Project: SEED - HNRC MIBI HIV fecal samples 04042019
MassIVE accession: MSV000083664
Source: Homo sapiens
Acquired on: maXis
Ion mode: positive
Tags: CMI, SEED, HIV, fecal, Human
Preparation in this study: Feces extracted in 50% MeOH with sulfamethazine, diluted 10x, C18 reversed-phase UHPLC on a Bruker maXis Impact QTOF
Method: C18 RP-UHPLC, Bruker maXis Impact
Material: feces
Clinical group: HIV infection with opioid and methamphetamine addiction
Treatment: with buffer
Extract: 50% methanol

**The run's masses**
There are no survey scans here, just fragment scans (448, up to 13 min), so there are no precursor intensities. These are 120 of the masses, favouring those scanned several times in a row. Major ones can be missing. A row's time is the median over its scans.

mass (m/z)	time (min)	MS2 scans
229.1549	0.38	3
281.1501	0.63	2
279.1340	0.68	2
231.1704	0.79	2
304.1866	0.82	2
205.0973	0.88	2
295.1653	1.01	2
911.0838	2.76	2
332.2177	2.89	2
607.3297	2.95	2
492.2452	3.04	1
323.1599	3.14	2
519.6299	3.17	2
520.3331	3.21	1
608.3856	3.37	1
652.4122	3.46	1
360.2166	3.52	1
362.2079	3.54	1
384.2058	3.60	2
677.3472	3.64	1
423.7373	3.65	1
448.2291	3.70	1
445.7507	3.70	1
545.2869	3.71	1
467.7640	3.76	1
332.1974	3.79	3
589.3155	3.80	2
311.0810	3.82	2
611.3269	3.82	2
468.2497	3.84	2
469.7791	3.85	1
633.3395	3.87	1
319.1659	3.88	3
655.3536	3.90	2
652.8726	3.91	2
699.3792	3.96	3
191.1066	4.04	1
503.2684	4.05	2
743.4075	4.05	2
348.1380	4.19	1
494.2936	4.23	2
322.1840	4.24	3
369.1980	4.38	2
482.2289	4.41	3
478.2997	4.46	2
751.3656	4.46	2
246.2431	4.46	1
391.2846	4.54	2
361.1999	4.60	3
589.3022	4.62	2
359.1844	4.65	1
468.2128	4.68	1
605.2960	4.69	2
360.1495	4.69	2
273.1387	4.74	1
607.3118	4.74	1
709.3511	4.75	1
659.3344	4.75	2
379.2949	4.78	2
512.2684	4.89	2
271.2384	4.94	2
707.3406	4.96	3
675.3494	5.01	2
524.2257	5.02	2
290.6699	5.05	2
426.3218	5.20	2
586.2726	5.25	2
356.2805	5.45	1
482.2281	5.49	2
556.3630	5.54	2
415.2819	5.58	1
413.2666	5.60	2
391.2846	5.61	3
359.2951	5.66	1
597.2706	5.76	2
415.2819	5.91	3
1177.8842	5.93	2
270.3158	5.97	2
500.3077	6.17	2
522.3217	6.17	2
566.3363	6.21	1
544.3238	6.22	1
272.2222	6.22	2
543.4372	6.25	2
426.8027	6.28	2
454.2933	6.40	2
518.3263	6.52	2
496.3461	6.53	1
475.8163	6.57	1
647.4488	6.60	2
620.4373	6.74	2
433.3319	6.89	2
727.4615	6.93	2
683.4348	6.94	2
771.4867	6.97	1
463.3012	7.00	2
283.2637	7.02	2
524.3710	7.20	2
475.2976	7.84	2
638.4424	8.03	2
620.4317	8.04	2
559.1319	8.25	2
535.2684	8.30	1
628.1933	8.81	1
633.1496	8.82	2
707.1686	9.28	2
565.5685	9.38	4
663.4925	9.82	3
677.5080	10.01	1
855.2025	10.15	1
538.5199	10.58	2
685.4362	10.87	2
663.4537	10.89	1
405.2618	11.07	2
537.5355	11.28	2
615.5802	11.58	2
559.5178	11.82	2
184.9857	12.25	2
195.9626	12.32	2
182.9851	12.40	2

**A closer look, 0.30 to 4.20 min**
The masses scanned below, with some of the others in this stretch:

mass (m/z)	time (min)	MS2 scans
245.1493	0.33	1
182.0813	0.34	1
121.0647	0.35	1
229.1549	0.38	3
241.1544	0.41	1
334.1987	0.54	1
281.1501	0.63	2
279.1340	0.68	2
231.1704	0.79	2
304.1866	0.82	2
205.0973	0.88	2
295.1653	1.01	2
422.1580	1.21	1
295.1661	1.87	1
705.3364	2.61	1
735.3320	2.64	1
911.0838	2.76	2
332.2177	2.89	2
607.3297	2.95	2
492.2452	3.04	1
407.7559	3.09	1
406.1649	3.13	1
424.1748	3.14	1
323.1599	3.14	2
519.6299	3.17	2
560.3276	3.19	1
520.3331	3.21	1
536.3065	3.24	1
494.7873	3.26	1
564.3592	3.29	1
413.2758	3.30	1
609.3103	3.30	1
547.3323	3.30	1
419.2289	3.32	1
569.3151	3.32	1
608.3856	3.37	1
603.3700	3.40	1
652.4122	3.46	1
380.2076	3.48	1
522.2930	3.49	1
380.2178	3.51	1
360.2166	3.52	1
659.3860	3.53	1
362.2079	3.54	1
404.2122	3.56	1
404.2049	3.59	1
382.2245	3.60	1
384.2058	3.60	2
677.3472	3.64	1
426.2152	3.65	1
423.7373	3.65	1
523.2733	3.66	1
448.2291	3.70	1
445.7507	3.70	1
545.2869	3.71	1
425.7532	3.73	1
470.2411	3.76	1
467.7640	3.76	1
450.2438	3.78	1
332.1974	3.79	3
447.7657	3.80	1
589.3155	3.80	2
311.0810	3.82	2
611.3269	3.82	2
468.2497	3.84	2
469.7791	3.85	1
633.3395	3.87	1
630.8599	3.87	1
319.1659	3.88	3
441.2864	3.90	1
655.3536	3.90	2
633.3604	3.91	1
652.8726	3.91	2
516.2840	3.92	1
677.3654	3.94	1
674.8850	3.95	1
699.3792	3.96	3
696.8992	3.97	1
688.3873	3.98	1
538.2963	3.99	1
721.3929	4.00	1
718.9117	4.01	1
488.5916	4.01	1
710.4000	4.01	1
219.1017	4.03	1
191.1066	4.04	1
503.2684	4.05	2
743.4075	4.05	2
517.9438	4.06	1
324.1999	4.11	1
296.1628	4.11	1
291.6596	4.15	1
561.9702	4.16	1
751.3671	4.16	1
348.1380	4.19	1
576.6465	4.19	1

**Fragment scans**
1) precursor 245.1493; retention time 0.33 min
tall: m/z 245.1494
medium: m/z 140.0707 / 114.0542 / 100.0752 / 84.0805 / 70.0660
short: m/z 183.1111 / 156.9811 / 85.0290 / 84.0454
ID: The ion is C11H21N2O4+. (p = 0.99).
Annotated peaks:
70.0660 C4H8N+
84.0805 C5H10N+
85.0290 C4H5O2+
100.0752 C5H10NO+
114.0542 C5H8NO2+
140.0707 C7H10NO2+
245.1494 C11H21N2O4+ precursor

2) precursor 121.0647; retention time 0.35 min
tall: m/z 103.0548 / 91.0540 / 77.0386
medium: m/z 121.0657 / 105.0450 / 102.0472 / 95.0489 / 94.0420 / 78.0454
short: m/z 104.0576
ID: The ion is C8H9O+. (p = 1.00).
Annotated peaks:
77.0386 C6H5+ (loss of C2H4O)
78.0454 C6H6+•
91.0540 C7H7+ (loss of CH2O)
94.0420 C6H6O+•
95.0489 C6H7O+ (loss of C2H2)
102.0472 C8H6+•
103.0548 C8H7+ (loss of H2O)
121.0657 C8H9O+ precursor

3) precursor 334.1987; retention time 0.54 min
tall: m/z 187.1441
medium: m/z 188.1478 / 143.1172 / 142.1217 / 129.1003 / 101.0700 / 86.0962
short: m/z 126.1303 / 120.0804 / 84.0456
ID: Likely formula C14H27N3O6 ([M+H]+, ion C14H28N3O6+). (p = 0.96). Class: Polypeptides.
Annotated peaks:
86.0962 C5H12N+
101.0700 C4H9N2O+
120.0804 C8H10N+
142.1217 C8H16NO+
143.1172 C7H15N2O+
187.1441 C9H19N2O2+
Possible structures for C14H27N3O6 [M+H]+ (probability):
Thr-Leu-Thr, CC(C)CC(NC(=O)C(N)C(C)O)C(=O)NC(C(=O)O)C(C)O (0.19)
Thr-Ile-Thr, CCC(C)C(NC(=O)C(N)C(C)O)C(=O)NC(C(=O)O)C(C)O (0.11)
none of these (0.70)

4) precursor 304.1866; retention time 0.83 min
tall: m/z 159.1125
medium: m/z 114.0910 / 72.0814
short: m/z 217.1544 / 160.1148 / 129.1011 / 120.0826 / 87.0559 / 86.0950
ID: Likely formula C13H25N3O5 ([M+H]+, ion C13H26N3O5+). (p = 0.96).
Annotated peaks:
72.0814 C4H10N+
87.0559 C3H7N2O+
114.0910 C6H12NO+
129.1011 C6H13N2O+
159.1125 C7H15N2O2+
217.1544 C10H21N2O3+ (loss of C3H5NO2)
Possible structures for C13H25N3O5 [M+H]+ (probability):
Ser-Val-Val, CC(C)C(NC(=O)C(NC(=O)C(N)CO)C(C)C)C(=O)O (0.38)
none of these (0.62)

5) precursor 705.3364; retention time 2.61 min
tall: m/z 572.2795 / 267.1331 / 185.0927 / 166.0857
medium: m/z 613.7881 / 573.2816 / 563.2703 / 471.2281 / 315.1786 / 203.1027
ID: Level 4: C38H43F3N6O4 | [M+H]+.
Annotated peaks:
166.0857 C9H12NO2+
203.1027 C8H15N2O4+
267.1331 C13H19N2O4+
572.2795 C36H35FN5O+

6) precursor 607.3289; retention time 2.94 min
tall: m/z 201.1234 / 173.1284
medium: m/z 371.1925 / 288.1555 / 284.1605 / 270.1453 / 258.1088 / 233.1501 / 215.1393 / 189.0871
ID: Likely formula C25H46N6O11 ([M+H]+, ion C25H47N6O11+). (p = 0.99). Class: Carboxylic acids and derivatives.
Annotated peaks:
173.1284 C8H17N2O2+
189.0871 C7H13N2O4+
201.1234 C9H17N2O3+
215.1393 C10H19N2O3+
258.1088 C10H16N3O5+
270.1453 C12H20N3O4+
284.1605 C13H22N3O4+
288.1555 C12H22N3O5+
371.1925 C16H27N4O6+

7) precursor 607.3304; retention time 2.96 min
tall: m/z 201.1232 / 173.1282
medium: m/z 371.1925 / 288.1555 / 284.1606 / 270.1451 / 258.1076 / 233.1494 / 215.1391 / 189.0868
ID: Likely formula C25H46N6O11 ([M+H]+, ion C25H47N6O11+). (p = 0.99). Class: Carboxylic acids and derivatives.
Annotated peaks:
173.1282 C8H17N2O2+
189.0868 C7H13N2O4+
201.1232 C9H17N2O3+
215.1391 C10H19N2O3+
233.1494 C10H21N2O4+
258.1076 C10H16N3O5+
270.1451 C12H20N3O4+
284.1606 C13H22N3O4+
288.1555 C12H22N3O5+
371.1925 C16H27N4O6+

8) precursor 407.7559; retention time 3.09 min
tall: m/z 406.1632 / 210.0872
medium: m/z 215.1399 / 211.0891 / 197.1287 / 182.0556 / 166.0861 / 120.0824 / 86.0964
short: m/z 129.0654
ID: By mass alone: 129.0654 C5H9N2O2+, 86.0964 C5H12N+. Commonly read as 86.0964 (leucine or isoleucine immonium), though other structures fit. No formula scored well. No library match.

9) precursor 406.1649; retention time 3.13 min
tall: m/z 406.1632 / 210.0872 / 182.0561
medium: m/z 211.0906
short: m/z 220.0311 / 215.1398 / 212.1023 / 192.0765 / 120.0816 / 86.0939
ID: Tentative composition C19H25ClN5O3+. (p = 0.57).
Annotated peaks:
120.0816 C8H10N+
182.0561 C7H8N3O3+
210.0872 C9H12N3O3+
406.1632 C19H25ClN5O3+ precursor

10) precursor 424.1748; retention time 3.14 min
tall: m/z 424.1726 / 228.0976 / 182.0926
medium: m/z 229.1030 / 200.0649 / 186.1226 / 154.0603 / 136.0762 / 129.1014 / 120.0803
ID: By mass alone: 154.0603 C6H8N3O2+, 136.0762 C8H10NO+, 120.0803 C8H10N+. No formula scored well. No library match.

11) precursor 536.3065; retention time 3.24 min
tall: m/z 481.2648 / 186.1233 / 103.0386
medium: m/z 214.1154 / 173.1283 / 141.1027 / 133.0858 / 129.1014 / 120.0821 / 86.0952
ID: By mass alone: 173.1283 C8H17N2O2+, 141.1027 C7H13N2O+, 133.0858 C6H13O3+, 103.0386 C4H7O3+. Commonly read as 133.0858 (polyethylene glycol unit), though other structures fit. No formula scored well. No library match.

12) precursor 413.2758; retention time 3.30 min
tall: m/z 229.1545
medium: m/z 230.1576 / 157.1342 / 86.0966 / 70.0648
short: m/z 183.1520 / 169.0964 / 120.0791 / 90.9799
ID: Likely formula C20H36N4O5 ([M+H]+, ion C20H37N4O5+). (p = 0.99). Class: Polypeptides.
Annotated peaks:
70.0648 C4H8N+
86.0966 C5H12N+
157.1342 C8H17N2O+
169.0964 C8H13N2O2+
229.1545 C11H21N2O3+

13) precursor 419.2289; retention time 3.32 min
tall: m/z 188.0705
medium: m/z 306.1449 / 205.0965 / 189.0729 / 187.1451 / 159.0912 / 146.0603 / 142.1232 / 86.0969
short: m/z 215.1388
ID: [M+H]+ of C21H30N4O5; a weak lead is CCC(C)C(N)C(=O)NC(C(=O)NC(Cc1c[nH]c2ccccc12)C(=O)O)C(C)O or something close to it. (p = 0.52). Class: Polypeptides.
Annotated peaks:
86.0969 C5H12N+
142.1232 C8H16NO+
146.0603 C9H8NO+
159.0912 C10H11N2+
188.0705 C11H10NO2+
205.0965 C11H13N2O2+
215.1388 C10H19N2O3+
306.1449 C15H20N3O4+
Possible structures for C21H30N4O5 [M+H]+ (probability):
CCC(C)C(N)C(=O)NC(C(=O)NC(Cc1c[nH]c2ccccc12)C(=O)O)C(C)O (0.33)
CCC(C)C(NC(=O)C(N)C(C)O)C(=O)NC(Cc1c[nH]c2ccccc12)C(=O)O (0.03)
none of these (0.64)

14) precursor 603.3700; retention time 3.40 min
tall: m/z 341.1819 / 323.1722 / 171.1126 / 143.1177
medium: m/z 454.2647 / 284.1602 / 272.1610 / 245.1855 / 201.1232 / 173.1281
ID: Likely formula C27H50N6O9 ([M+H]+, ion C27H51N6O9+). (p = 0.98). Class: Carboxylic acids and derivatives.
Annotated peaks:
143.1177 C7H15N2O+
171.1126 C8H15N2O2+
173.1281 C8H17N2O2+
201.1232 C9H17N2O3+
245.1855 C12H25N2O3+
272.1610 C12H22N3O4+
284.1602 C13H22N3O4+
341.1819 C15H25N4O5+
454.2647 C21H36N5O6+

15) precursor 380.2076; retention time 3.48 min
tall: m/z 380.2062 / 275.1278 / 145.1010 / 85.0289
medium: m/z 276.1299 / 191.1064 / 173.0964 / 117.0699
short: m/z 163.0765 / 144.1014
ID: The ion is C20H30NO6+. (p = 1.00). Class: Fatty Acyls.
Annotated peaks:
85.0289 C4H5O2+
117.0699 C9H9+
144.1014 C7H14NO2+
145.1010 C11H13+
173.0964 C12H13O+
191.1064 C12H15O2+
275.1278 C16H19O4+
380.2062 C20H30NO6+ precursor

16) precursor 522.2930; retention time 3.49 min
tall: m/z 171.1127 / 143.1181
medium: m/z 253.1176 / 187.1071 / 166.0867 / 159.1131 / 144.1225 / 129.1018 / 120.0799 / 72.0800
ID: Likely formula C25H39N5O7 ([M+H]+, ion C25H40N5O7+). (p = 0.99). Class: Carboxylic acids and derivatives.
Annotated peaks:
72.0800 C4H10N+
120.0799 C8H10N+
129.1018 C6H13N2O+
143.1181 C7H15N2O+
159.1131 C7H15N2O2+
166.0867 C9H12NO2+
171.1127 C8H15N2O2+
187.1071 C8H15N2O3+
253.1176 C12H17N2O4+

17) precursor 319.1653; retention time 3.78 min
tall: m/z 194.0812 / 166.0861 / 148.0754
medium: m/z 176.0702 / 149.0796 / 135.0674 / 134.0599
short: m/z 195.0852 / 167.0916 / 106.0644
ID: Likely formula C17H22N2O4 ([M+H]+, ion C17H23N2O4+). (p = 0.88).
Annotated peaks:
106.0644 C7H8N+
134.0599 C8H8NO+
135.0674 C8H9NO+•
148.0754 C9H10NO+
166.0861 C9H12NO2+
176.0702 C10H10NO2+
194.0812 C10H12NO3+

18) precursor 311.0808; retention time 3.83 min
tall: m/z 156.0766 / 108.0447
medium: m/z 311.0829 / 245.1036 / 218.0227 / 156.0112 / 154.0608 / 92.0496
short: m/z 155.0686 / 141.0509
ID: Putatively Sulfadimethoxine (C12H14N4O4S, [M+H]+): COc1cc(NS(=O)(=O)c2ccc(N)cc2)nc(OC)n1 Ambiguous: Sulfadoxine (COc1ncnc(NS(=O)(=O)c2ccc(N)cc2)c1OC) fits too. Belongs to Benzenoids > Benzene and substituted derivatives.
Annotated peaks:
92.0496 C6H6N+
108.0447 C6H6NO+
154.0608 C6H8N3O2+
156.0112 C6H6NO2S+
156.0766 C6H10N3O2+
218.0227 C6H8N3O4S+ (loss of C6H7N)
245.1036 C12H13N4O2+ (loss of H2O2S)
311.0829 C12H15N4O4S+ precursor

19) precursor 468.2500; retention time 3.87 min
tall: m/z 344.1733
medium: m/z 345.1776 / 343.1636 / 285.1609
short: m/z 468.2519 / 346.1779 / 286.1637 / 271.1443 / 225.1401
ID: The ion is C26H34N3O5+. May be an in-source fragment. (p = 0.95).
Annotated peaks:
343.1636 C19H23N2O4+
344.1733 C19H24N2O4+•
468.2519 C26H34N3O5+ precursor

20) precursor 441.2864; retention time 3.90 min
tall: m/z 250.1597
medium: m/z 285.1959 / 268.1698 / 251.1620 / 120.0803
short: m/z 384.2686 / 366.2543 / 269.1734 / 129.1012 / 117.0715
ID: Likely formula C25H36N4O3 ([M+H]+, ion C25H37N4O3+). (p = 0.89). Class: Carboxylic acids and derivatives.
Annotated peaks:
120.0803 C8H10N+
129.1012 C6H13N2O+
250.1597 C18H20N+
268.1698 C18H22NO+
285.1959 C18H25N2O+
366.2543 C23H32N3O+ (loss of C2H5NO2)
Possible structures for C25H36N4O3 [M+H]+ (probability):
CNC(=O)NC(C(=O)NC(Cc1ccccc1)CC(O)C(N)Cc1ccccc1)C(C)C (in silico) (0.17)
none of these (0.83)

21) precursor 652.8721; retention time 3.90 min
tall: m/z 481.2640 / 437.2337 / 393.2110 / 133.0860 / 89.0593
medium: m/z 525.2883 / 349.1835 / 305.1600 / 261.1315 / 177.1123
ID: By mass alone: 133.0860 C6H13O3+, 89.0593 C4H9O2+. Commonly read as 133.0860 (polyethylene glycol unit), 89.0593 (polyethylene glycol unit), though other structures fit. No formula scored well. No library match.

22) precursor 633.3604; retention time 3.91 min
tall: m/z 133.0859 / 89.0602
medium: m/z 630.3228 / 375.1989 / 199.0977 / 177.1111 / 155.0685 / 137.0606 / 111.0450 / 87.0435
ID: By mass alone: 133.0859 C6H13O3+, 89.0602 C4H9O2+, 87.0435 C4H7O2+. Commonly read as 133.0859 (polyethylene glycol unit), 89.0602 (polyethylene glycol unit), though other structures fit. No formula scored well. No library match.

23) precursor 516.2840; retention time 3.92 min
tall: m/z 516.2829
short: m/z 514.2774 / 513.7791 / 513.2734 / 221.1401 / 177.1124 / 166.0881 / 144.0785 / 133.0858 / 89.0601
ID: By mass alone: 133.0858 C6H13O3+, 89.0601 C4H9O2+. Commonly read as 133.0858 (polyethylene glycol unit), 89.0601 (polyethylene glycol unit), though other structures fit. No formula scored well. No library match.

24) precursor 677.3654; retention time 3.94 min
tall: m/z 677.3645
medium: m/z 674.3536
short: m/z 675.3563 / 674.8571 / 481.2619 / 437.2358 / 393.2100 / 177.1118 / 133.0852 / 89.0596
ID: By mass alone: 89.0596 C4H9O2+. Commonly read as 89.0596 (polyethylene glycol unit), though other structures fit. No formula scored well. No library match.

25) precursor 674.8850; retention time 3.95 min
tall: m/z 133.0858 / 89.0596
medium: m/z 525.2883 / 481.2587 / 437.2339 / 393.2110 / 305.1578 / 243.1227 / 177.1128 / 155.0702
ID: By mass alone: 155.0702 C8H11O3+, 133.0858 C6H13O3+, 89.0596 C4H9O2+. Commonly read as 133.0858 (polyethylene glycol unit), 89.0596 (polyethylene glycol unit), though other structures fit. No formula scored well. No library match.

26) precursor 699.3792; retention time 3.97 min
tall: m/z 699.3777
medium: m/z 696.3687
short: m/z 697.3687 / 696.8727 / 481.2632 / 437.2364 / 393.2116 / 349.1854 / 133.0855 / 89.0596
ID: By mass alone: 133.0855 C6H13O3+, 89.0596 C4H9O2+. Commonly read as 133.0855 (polyethylene glycol unit), 89.0596 (polyethylene glycol unit), though other structures fit. No formula scored well. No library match.

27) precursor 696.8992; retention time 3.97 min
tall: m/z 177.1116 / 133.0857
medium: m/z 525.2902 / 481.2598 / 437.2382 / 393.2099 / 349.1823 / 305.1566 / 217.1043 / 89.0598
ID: By mass alone: 133.0857 C6H13O3+, 89.0598 C4H9O2+. Commonly read as 133.0857 (polyethylene glycol unit), 89.0598 (polyethylene glycol unit), though other structures fit. No formula scored well. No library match.

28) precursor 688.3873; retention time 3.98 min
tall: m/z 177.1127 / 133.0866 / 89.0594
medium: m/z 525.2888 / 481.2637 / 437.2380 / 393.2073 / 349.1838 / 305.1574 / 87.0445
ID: By mass alone: 89.0594 C4H9O2+, 87.0445 C4H7O2+. Commonly read as 89.0594 (polyethylene glycol unit), though other structures fit. No formula scored well. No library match.

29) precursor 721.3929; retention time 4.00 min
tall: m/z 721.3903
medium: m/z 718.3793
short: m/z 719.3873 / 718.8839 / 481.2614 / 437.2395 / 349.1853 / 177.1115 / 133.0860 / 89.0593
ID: By mass alone: 133.0860 C6H13O3+, 89.0593 C4H9O2+. Commonly read as 133.0860 (polyethylene glycol unit), 89.0593 (polyethylene glycol unit), though other structures fit. No formula scored well. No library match.

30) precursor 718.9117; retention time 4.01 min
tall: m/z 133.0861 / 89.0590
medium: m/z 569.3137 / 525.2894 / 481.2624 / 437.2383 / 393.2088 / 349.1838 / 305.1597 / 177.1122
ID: By mass alone: 133.0861 C6H13O3+, 89.0590 C4H9O2+. Commonly read as 133.0861 (polyethylene glycol unit), 89.0590 (polyethylene glycol unit), though other structures fit. No formula scored well. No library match.

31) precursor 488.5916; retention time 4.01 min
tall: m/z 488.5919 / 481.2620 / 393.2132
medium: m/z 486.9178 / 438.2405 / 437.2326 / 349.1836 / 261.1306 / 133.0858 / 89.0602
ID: By mass alone: 133.0858 C6H13O3+, 89.0602 C4H9O2+. Commonly read as 133.0858 (polyethylene glycol unit), 89.0602 (polyethylene glycol unit), though other structures fit. No formula scored well. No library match.

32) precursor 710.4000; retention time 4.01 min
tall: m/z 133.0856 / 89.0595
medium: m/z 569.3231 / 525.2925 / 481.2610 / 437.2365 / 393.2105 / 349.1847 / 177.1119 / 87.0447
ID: By mass alone: 133.0856 C6H13O3+, 89.0595 C4H9O2+. Commonly read as 133.0856 (polyethylene glycol unit), 89.0595 (polyethylene glycol unit), though other structures fit. No formula scored well. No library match.

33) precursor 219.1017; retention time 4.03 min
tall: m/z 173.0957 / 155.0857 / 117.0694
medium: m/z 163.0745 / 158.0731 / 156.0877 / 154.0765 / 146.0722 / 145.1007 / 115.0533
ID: Likely formula C13H14O3 ([M+H]+, ion C13H15O3+). (p = 0.99).
Annotated peaks:
115.0533 C9H7+
117.0694 C9H9+
145.1007 C11H13+ (loss of C2H2O3)
146.0722 C10H10O+•
154.0765 C12H10+•
155.0857 C12H11+ (loss of CH2O2 + H2O)
158.0731 C11H10O+•
163.0745 C10H11O2+ (loss of C3H4O)
173.0957 C12H13O+ (loss of CH2O2)
Possible structures for C13H14O3 [M+H]+ (probability):
2-(2-methyl-3-oxo-1,2-dihydroinden-5-yl)propanoic acid, CC1Cc2ccc(C(C)C(=O)O)cc2C1=O (0.13)
none of these (0.87)

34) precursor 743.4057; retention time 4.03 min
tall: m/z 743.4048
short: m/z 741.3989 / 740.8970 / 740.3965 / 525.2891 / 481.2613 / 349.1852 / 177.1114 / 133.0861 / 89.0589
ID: By mass alone: 133.0861 C6H13O3+. Commonly read as 133.0861 (polyethylene glycol unit), though other structures fit. No formula scored well. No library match.

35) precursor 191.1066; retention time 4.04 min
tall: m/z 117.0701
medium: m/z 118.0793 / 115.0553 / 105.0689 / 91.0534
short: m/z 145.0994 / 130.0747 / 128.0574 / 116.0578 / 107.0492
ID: Tentative composition C12H15O2+. May be an in-source fragment. (p = 0.84).
Annotated peaks:
91.0534 C7H7+
105.0689 C8H9+ (loss of C4H6O2)
107.0492 C7H7O+ (loss of C5H8O)
117.0701 C9H9+ (loss of C3H6O2)

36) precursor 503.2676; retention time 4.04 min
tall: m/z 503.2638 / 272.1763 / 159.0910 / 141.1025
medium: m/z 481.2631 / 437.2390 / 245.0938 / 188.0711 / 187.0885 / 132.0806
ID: By mass alone: 159.0910 C10H11N2+, 141.1025 C7H13N2O+, 132.0806 C9H10N+. Commonly read as 159.0910 (tryptophan immonium), though other structures fit. No formula scored well. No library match.

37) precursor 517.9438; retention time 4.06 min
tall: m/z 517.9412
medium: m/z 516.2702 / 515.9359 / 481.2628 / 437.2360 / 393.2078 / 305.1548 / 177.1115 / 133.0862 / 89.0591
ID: By mass alone: 133.0862 C6H13O3+, 89.0591 C4H9O2+. Commonly read as 133.0862 (polyethylene glycol unit), 89.0591 (polyethylene glycol unit), though other structures fit. No formula scored well. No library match.

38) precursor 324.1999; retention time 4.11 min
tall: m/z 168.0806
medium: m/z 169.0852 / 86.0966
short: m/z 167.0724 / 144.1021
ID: By mass alone: 86.0966 C5H12N+. Candidate ion formulas, none certain: C18H30NO2S+ 0.23. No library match.

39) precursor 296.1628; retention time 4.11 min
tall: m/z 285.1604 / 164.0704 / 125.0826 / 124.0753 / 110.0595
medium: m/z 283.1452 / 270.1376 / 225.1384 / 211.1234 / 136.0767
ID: By mass alone: 124.0753 C7H10NO+. No formula scored well. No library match.

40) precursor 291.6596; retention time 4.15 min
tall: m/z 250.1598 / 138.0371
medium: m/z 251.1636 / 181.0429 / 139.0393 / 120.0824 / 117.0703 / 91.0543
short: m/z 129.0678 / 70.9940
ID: By mass alone: 91.0543 C7H7+. Commonly read as 91.0543 (benzyl or tropylium), though other structures fit. No formula scored well. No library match.

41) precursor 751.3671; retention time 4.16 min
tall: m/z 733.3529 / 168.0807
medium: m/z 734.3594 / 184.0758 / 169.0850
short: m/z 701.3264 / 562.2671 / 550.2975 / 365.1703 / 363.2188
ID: Losses from the precursor: H2O to 733.3529. Candidate ion formulas, none certain: C37H55N2O14+ 0.10. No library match.

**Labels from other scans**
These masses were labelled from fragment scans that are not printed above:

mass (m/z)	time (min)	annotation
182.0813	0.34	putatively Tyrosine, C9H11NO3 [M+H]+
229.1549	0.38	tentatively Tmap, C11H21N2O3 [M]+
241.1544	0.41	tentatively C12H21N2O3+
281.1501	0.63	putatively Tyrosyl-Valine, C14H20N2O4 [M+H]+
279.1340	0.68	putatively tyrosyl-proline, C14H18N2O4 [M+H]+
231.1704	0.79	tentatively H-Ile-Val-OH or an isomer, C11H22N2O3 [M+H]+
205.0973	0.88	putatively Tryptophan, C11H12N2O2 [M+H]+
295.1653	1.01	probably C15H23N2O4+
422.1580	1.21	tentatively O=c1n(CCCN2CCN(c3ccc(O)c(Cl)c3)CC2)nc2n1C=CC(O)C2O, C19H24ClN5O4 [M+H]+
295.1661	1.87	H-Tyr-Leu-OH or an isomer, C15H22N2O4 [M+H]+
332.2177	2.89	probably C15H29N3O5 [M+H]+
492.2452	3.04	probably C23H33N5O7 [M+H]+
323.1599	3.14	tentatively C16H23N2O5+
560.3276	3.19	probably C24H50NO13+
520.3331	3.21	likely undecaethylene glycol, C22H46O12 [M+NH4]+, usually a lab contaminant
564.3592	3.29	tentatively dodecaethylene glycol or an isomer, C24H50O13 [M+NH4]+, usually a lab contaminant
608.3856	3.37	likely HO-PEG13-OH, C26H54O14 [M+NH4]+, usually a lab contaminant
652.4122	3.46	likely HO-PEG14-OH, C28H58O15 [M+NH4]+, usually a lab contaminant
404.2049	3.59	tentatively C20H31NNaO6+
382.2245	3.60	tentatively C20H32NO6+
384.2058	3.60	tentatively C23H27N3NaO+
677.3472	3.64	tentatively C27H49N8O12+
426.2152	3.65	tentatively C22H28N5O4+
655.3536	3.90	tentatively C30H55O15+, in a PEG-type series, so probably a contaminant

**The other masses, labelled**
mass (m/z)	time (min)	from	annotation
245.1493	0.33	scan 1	C11H21N2O4+
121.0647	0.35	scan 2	C8H9O+
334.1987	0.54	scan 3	probably C14H27N3O6 [M+H]+
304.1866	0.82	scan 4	probably C13H25N3O5 [M+H]+
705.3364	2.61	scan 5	probably C38H43F3N6O4 [M+H]+
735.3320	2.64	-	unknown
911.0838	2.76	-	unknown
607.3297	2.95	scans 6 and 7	probably C25H46N6O11 [M+H]+
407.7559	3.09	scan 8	unknown
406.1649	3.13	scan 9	tentatively C19H25ClN5O3+
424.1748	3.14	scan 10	unknown
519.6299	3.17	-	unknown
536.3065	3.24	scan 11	unknown
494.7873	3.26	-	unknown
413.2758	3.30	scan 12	probably C20H36N4O5 [M+H]+
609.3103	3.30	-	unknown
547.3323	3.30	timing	probably [M+H]+ of the molecule that gives 564.3592 (tentatively dodecaethylene glycol or an isomer), usually a lab contaminant
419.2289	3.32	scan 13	tentatively CCC(C)C(N)C(=O)NC(C(=O)NC(Cc1c[nH]c2ccccc12)C(=O)O)C(C)O or an isomer, C21H30N4O5 [M+H]+
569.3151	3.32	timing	probably [M+Na]+ of the molecule that gives 564.3592 (tentatively dodecaethylene glycol or an isomer), usually a lab contaminant
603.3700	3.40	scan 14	probably C27H50N6O9 [M+H]+
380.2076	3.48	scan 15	C20H30NO6+
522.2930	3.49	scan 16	probably C25H39N5O7 [M+H]+
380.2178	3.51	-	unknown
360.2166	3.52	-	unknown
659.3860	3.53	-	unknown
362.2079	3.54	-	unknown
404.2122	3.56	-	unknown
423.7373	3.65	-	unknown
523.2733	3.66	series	probably an ethoxylated polymer, one of a series with steps of C2H4O
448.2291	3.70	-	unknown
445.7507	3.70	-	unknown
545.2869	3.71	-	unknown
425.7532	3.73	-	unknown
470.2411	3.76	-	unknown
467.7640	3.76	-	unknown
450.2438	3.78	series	probably an ethoxylated polymer, one of a series with steps of C2H4O
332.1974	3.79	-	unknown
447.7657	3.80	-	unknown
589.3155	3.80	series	probably an ethoxylated polymer, one of a series with steps of C2H4O
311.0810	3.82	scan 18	putatively Sulfadimethoxine or an isomer, C12H14N4O4S [M+H]+, often an added standard
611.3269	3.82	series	probably an ethoxylated polymer, one of a series with steps of C2H4O
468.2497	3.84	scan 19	probably C26H34N3O5+
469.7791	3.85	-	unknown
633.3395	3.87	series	probably an ethoxylated polymer, one of a series with steps of C2H4O
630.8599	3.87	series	probably an ethoxylated polymer, one of a series with steps of C2H4O
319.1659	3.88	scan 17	probably C17H22N2O4 [M+H]+
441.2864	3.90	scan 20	probably C25H36N4O3 [M+H]+
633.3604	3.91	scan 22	unknown
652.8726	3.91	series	probably an ethoxylated polymer, one of a series with steps of C2H4O
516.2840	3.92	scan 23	unknown
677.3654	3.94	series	probably an ethoxylated polymer, one of a series with steps of C2H4O
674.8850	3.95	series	probably an ethoxylated polymer, one of a series with steps of C2H4O
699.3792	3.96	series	probably an ethoxylated polymer, one of a series with steps of C2H4O
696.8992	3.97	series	probably an ethoxylated polymer, one of a series with steps of C2H4O
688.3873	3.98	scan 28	unknown
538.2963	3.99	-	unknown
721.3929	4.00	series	probably an ethoxylated polymer, one of a series with steps of C2H4O
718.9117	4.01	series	probably an ethoxylated polymer, one of a series with steps of C2H4O
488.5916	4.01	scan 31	unknown
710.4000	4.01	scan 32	unknown
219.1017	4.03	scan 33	probably C13H14O3 [M+H]+
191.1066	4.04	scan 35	tentatively C12H15O2+
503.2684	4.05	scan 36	unknown
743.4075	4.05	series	probably an ethoxylated polymer, one of a series with steps of C2H4O
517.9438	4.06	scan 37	unknown
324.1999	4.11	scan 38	unknown
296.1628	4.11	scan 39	unknown
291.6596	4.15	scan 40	unknown
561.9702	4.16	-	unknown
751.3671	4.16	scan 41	unknown
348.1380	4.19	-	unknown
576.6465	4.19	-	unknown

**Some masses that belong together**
- At 3.29 min, 3 masses probably come from one molecule, tentatively dodecaethylene glycol or an isomer (C24H50O13), usually a lab contaminant: 564.3592 [M+NH4]+, 547.3323 [M+H]+ and 569.3151 [M+Na]+.